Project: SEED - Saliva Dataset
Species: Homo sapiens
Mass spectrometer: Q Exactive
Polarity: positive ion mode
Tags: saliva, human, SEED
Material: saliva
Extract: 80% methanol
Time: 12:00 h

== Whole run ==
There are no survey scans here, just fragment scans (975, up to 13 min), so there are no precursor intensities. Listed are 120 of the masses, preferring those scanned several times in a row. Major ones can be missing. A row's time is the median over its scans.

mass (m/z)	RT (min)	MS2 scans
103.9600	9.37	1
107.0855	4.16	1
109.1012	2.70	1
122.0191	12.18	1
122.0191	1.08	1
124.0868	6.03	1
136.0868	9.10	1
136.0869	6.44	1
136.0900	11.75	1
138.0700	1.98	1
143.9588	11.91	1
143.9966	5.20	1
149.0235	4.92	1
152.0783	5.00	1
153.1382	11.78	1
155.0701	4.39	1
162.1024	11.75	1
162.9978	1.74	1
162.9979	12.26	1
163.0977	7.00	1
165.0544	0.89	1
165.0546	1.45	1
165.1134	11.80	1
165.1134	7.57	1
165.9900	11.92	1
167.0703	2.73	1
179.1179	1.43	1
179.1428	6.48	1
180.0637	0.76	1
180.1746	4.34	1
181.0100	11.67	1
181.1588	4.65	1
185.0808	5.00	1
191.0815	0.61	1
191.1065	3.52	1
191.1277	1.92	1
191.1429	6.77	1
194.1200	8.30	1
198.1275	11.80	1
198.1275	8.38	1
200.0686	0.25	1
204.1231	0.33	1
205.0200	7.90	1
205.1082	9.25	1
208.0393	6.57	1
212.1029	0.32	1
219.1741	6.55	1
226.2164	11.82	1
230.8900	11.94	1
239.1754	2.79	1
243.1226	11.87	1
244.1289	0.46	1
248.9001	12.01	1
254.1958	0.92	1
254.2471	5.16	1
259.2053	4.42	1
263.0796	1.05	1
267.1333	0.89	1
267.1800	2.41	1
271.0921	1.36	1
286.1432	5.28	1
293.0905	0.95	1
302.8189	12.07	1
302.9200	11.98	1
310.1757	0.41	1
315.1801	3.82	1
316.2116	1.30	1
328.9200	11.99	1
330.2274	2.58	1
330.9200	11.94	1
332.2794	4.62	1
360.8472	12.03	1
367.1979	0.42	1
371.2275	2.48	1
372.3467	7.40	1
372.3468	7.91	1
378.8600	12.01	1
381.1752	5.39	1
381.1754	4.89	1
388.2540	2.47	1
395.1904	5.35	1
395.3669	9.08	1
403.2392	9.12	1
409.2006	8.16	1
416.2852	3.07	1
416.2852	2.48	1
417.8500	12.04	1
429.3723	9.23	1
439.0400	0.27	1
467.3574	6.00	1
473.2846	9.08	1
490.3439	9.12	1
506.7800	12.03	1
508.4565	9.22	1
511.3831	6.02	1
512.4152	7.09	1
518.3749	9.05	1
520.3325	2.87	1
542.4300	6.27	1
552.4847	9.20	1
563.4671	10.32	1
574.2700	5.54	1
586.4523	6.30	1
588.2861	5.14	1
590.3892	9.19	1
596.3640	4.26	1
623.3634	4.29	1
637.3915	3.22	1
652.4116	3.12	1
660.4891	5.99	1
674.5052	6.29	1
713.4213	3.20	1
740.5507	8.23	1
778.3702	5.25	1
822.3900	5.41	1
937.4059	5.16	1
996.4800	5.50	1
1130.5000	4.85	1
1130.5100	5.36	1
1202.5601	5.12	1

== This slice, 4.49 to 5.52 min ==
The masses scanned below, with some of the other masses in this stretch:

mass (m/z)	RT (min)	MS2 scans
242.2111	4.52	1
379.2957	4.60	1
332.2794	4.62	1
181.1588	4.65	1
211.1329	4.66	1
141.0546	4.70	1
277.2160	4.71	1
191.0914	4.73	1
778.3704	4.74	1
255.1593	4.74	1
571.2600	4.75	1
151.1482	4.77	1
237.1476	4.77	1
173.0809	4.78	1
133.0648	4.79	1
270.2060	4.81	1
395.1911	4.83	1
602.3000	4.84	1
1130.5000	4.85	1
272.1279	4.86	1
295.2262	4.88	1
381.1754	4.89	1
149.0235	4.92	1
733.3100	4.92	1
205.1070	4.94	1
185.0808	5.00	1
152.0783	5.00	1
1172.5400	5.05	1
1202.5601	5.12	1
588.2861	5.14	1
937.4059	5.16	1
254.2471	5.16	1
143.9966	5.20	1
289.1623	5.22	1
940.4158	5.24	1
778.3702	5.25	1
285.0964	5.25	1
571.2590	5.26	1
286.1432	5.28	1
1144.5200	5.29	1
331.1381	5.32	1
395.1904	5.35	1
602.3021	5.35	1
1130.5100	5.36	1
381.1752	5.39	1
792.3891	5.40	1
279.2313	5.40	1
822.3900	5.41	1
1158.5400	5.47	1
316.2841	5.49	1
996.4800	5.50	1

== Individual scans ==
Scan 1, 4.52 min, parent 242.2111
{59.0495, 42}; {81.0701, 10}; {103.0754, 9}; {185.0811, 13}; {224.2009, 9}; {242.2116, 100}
Precursor loses H2O to 224.2009. Ion C14H28NO2+, likely [M+H]+ of C14H27NO2; structure open.

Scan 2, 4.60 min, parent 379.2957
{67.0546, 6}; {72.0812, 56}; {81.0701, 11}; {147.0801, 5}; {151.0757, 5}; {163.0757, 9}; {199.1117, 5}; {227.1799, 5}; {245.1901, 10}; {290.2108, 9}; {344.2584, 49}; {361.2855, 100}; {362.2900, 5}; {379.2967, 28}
Assigned product ions: 361.2855 C22H37N2O2+, 344.2584 C22H34NO2+, 81.0701 C6H9+, 72.0812 C4H10N+. Ion C22H39N2O3+, likely [M+H]+ of C22H38N2O3; structure open.

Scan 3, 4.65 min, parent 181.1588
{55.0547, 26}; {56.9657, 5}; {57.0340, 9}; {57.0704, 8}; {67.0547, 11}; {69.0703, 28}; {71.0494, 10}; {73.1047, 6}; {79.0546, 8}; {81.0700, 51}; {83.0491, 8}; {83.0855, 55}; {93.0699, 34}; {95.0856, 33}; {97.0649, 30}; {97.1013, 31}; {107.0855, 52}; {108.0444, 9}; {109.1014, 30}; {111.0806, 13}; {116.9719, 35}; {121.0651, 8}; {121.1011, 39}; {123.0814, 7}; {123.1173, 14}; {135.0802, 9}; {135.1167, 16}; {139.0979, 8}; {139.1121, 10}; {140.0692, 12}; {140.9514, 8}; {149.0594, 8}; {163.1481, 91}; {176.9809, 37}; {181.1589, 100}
The ion is C12H21O+.

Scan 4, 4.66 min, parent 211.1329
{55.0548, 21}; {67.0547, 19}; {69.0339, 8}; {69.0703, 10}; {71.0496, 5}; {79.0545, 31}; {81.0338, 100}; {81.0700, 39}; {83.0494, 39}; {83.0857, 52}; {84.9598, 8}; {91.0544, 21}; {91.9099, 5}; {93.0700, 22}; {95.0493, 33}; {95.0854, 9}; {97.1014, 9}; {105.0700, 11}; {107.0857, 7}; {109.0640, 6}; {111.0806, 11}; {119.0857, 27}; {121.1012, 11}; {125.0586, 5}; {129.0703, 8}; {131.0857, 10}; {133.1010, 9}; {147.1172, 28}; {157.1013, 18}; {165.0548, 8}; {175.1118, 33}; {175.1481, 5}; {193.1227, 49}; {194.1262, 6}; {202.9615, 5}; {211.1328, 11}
The ion is C12H19O3+.

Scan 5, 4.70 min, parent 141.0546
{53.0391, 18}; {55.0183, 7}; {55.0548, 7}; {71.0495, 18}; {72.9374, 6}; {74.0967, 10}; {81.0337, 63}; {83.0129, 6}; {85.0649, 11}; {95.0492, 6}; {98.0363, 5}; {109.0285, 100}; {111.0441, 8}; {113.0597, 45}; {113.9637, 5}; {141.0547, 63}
Fragments: 113.0597 C6H9O2+, 109.0285 C6H5O2+, 85.0649 C5H9O+, 81.0337 C5H5O+, 71.0495 C4H7O+, 53.0391 C4H5+. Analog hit: Phloroglucinol | Oc1cc(O)cc(O)c1 | [M+H]+ | delta +14.0157 | +CH2. So [M+H]+ of C7H8O3. The formula is firmer than the structure.

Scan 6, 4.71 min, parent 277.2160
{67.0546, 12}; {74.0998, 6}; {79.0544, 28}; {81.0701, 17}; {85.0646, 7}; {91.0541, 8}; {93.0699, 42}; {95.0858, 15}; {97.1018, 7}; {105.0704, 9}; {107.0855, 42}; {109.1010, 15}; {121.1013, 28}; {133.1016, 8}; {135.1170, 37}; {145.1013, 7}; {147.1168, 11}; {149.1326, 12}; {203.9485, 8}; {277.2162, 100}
Assigned product ions: 135.1170 C10H15+, 121.1013 C9H13+, 107.0855 C8H11+, 93.0699 C7H9+, 81.0701 C6H9+, 79.0544 C6H7+. The ion is C18H29O2+. Likely class: Fatty Acyls.

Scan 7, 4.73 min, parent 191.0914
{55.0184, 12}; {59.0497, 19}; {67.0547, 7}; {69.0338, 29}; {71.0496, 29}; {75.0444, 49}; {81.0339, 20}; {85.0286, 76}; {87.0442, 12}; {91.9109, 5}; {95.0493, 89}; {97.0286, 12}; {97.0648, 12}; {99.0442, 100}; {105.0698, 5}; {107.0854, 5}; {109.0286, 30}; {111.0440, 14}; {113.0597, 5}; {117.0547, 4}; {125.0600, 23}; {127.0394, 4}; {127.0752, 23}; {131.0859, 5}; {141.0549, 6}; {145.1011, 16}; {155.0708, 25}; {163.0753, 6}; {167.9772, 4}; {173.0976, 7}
Peaks explained: 99.0442 C5H7O2+, 95.0493 C6H7O+, 85.0286 C4H5O2+, 75.0444 C3H7O2+. The ion is C8H15O5+.
Candidates, with the chance of each: 2,3-dimethoxy-6,8-dioxabicyclo[3.2.1]octan-4-ol, COC1C2COC(O2)C(O)C1OC as [M+H]+ (10%); COCC1OC(O)C(OC)C(O)C1O as [M+H-H2O]+ (9%); not listed (81%)

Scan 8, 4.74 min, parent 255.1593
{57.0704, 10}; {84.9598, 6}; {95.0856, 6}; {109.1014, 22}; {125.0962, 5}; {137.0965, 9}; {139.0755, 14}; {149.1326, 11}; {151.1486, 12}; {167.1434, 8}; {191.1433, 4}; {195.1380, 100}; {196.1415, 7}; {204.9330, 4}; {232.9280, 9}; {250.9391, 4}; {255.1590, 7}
Ion C14H23O4+, likely [M+H]+ of C14H22O4; structure open.

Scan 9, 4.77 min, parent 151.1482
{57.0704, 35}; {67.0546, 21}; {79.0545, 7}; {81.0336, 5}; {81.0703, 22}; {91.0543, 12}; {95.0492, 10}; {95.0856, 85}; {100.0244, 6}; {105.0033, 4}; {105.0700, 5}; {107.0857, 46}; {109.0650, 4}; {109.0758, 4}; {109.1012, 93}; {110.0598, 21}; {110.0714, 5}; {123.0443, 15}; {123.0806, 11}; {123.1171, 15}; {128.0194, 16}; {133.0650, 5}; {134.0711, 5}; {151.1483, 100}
The ion is C11H19+.

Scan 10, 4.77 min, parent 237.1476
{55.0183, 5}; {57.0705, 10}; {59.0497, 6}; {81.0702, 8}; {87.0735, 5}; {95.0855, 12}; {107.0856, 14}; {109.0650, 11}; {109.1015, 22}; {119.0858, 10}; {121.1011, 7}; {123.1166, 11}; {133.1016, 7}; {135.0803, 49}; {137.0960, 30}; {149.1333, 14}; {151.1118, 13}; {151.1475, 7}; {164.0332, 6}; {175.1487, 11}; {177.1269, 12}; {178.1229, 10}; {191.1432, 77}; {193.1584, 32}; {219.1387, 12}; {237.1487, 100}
The ion is C14H21O3+.

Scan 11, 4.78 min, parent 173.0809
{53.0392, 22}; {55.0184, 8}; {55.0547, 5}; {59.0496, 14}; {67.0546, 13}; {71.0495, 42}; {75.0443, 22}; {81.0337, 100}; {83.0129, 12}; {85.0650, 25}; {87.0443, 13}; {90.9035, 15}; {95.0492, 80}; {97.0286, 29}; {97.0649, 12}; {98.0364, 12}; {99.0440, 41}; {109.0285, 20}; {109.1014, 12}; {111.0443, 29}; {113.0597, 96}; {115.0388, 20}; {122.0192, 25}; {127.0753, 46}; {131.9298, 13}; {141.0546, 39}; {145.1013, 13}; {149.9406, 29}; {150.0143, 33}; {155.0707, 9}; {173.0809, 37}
Fragments: 127.0753 C7H11O2+, 113.0597 C6H9O2+, 99.0440 C5H7O2+, 95.0492 C6H7O+, 81.0337 C5H5O+, 71.0495 C4H7O+. The ion is C8H13O4+.

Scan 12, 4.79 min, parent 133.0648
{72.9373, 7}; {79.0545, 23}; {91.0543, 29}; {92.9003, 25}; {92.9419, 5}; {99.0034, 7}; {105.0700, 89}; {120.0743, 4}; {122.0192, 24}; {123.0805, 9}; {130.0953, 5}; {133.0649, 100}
Assigned product ions: 105.0700 C8H9+, 91.0543 C7H7+, 79.0545 C6H7+. The ion is C9H9O+.

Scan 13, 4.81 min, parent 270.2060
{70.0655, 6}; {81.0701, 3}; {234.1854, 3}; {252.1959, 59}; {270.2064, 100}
Assigned ions: 252.1959 C15H26NO2+, 234.1854 C15H24NO+, 81.0701 C6H9+, 70.0655 C4H8N+. Ion C15H28NO3+, likely [M+H]+ of C15H27NO3; structure open.

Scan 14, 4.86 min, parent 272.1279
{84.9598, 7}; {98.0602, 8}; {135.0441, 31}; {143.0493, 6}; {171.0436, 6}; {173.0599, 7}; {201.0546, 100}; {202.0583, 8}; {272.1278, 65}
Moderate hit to Piperyline, O=C(C=CC=Cc1ccc2c(c1)OCO2)N1CCCC1; C16H17NO3 as [M+H]+. The formula is firmer than the structure.

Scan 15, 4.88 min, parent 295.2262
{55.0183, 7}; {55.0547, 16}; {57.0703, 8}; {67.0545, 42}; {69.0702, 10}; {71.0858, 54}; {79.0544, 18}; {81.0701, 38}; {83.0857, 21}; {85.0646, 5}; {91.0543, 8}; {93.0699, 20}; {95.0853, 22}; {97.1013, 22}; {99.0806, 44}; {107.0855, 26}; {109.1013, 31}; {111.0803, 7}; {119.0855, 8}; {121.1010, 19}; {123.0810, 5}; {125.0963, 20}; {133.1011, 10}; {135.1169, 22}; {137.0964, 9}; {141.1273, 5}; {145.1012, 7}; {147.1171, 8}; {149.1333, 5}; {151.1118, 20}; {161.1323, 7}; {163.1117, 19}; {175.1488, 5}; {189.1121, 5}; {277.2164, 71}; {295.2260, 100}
The ion is C18H31O3+.

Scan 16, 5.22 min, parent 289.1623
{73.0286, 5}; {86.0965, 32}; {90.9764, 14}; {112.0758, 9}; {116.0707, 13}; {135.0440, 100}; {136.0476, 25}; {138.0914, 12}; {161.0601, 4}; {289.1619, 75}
[M+H]+ of C17H21NO3; best candidate, uncertain: Piperanine, O=C(C=CCCc1ccc2c(c1)OCO2)N1CCCCC1. What was isolated is the M+1 isotope of that ion.

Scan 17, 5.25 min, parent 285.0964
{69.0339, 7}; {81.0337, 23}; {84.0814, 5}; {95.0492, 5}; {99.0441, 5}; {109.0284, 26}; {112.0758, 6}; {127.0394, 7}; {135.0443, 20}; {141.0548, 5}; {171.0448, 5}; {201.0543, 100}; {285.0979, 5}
Best ion formula, uncertain: C13H17O7+. Another ion of the same compound would help confirm this.

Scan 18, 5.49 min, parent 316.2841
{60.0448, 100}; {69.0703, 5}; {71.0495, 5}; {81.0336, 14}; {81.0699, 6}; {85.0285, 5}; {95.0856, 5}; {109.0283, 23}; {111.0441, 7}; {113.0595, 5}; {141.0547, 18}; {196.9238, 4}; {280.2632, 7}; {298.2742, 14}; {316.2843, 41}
Ion C18H38NO3+, likely [M+H]+ of C18H37NO3; structure open.

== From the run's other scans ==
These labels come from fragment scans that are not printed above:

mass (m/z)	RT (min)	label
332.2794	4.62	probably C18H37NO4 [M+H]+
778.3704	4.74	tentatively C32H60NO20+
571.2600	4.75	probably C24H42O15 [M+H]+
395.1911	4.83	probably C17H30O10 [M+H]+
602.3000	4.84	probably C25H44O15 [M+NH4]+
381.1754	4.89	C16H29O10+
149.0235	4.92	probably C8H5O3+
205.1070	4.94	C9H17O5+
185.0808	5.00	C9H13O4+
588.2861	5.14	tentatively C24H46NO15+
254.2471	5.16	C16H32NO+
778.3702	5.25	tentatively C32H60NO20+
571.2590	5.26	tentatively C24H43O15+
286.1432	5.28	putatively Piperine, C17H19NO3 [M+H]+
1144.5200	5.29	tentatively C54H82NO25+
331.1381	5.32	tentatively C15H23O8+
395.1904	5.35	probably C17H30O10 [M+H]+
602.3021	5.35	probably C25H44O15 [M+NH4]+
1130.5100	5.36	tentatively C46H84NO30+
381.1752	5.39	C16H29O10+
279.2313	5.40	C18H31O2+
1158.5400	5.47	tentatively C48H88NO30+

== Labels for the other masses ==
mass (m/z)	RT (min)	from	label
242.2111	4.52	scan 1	probably C14H27NO2 [M+H]+
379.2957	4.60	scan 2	probably C22H38N2O3 [M+H]+
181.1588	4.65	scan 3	C12H21O+
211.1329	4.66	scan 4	C12H19O3+
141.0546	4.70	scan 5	probably C7H8O3 [M+H]+
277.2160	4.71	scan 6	C18H29O2+
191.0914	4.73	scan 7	C8H15O5+
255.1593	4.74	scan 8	probably C14H22O4 [M+H]+
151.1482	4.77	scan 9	C11H19+
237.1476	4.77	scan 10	C14H21O3+
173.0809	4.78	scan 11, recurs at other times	C8H13O4+ (perhaps background, or a peak's tail)
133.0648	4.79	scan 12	C9H9O+
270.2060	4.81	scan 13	probably C15H27NO3 [M+H]+
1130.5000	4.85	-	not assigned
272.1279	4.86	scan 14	tentatively Piperyline or an isomer, C16H17NO3 [M+H]+
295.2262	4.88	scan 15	C18H31O3+
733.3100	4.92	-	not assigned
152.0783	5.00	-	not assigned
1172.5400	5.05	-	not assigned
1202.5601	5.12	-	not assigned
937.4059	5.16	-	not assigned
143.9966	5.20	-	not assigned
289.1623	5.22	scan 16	perhaps an isotope peak of C17H22NO3+
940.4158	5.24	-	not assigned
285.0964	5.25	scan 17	tentatively C13H17O7+
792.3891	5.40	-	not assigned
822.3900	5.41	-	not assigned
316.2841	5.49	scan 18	probably C18H37NO3 [M+H]+
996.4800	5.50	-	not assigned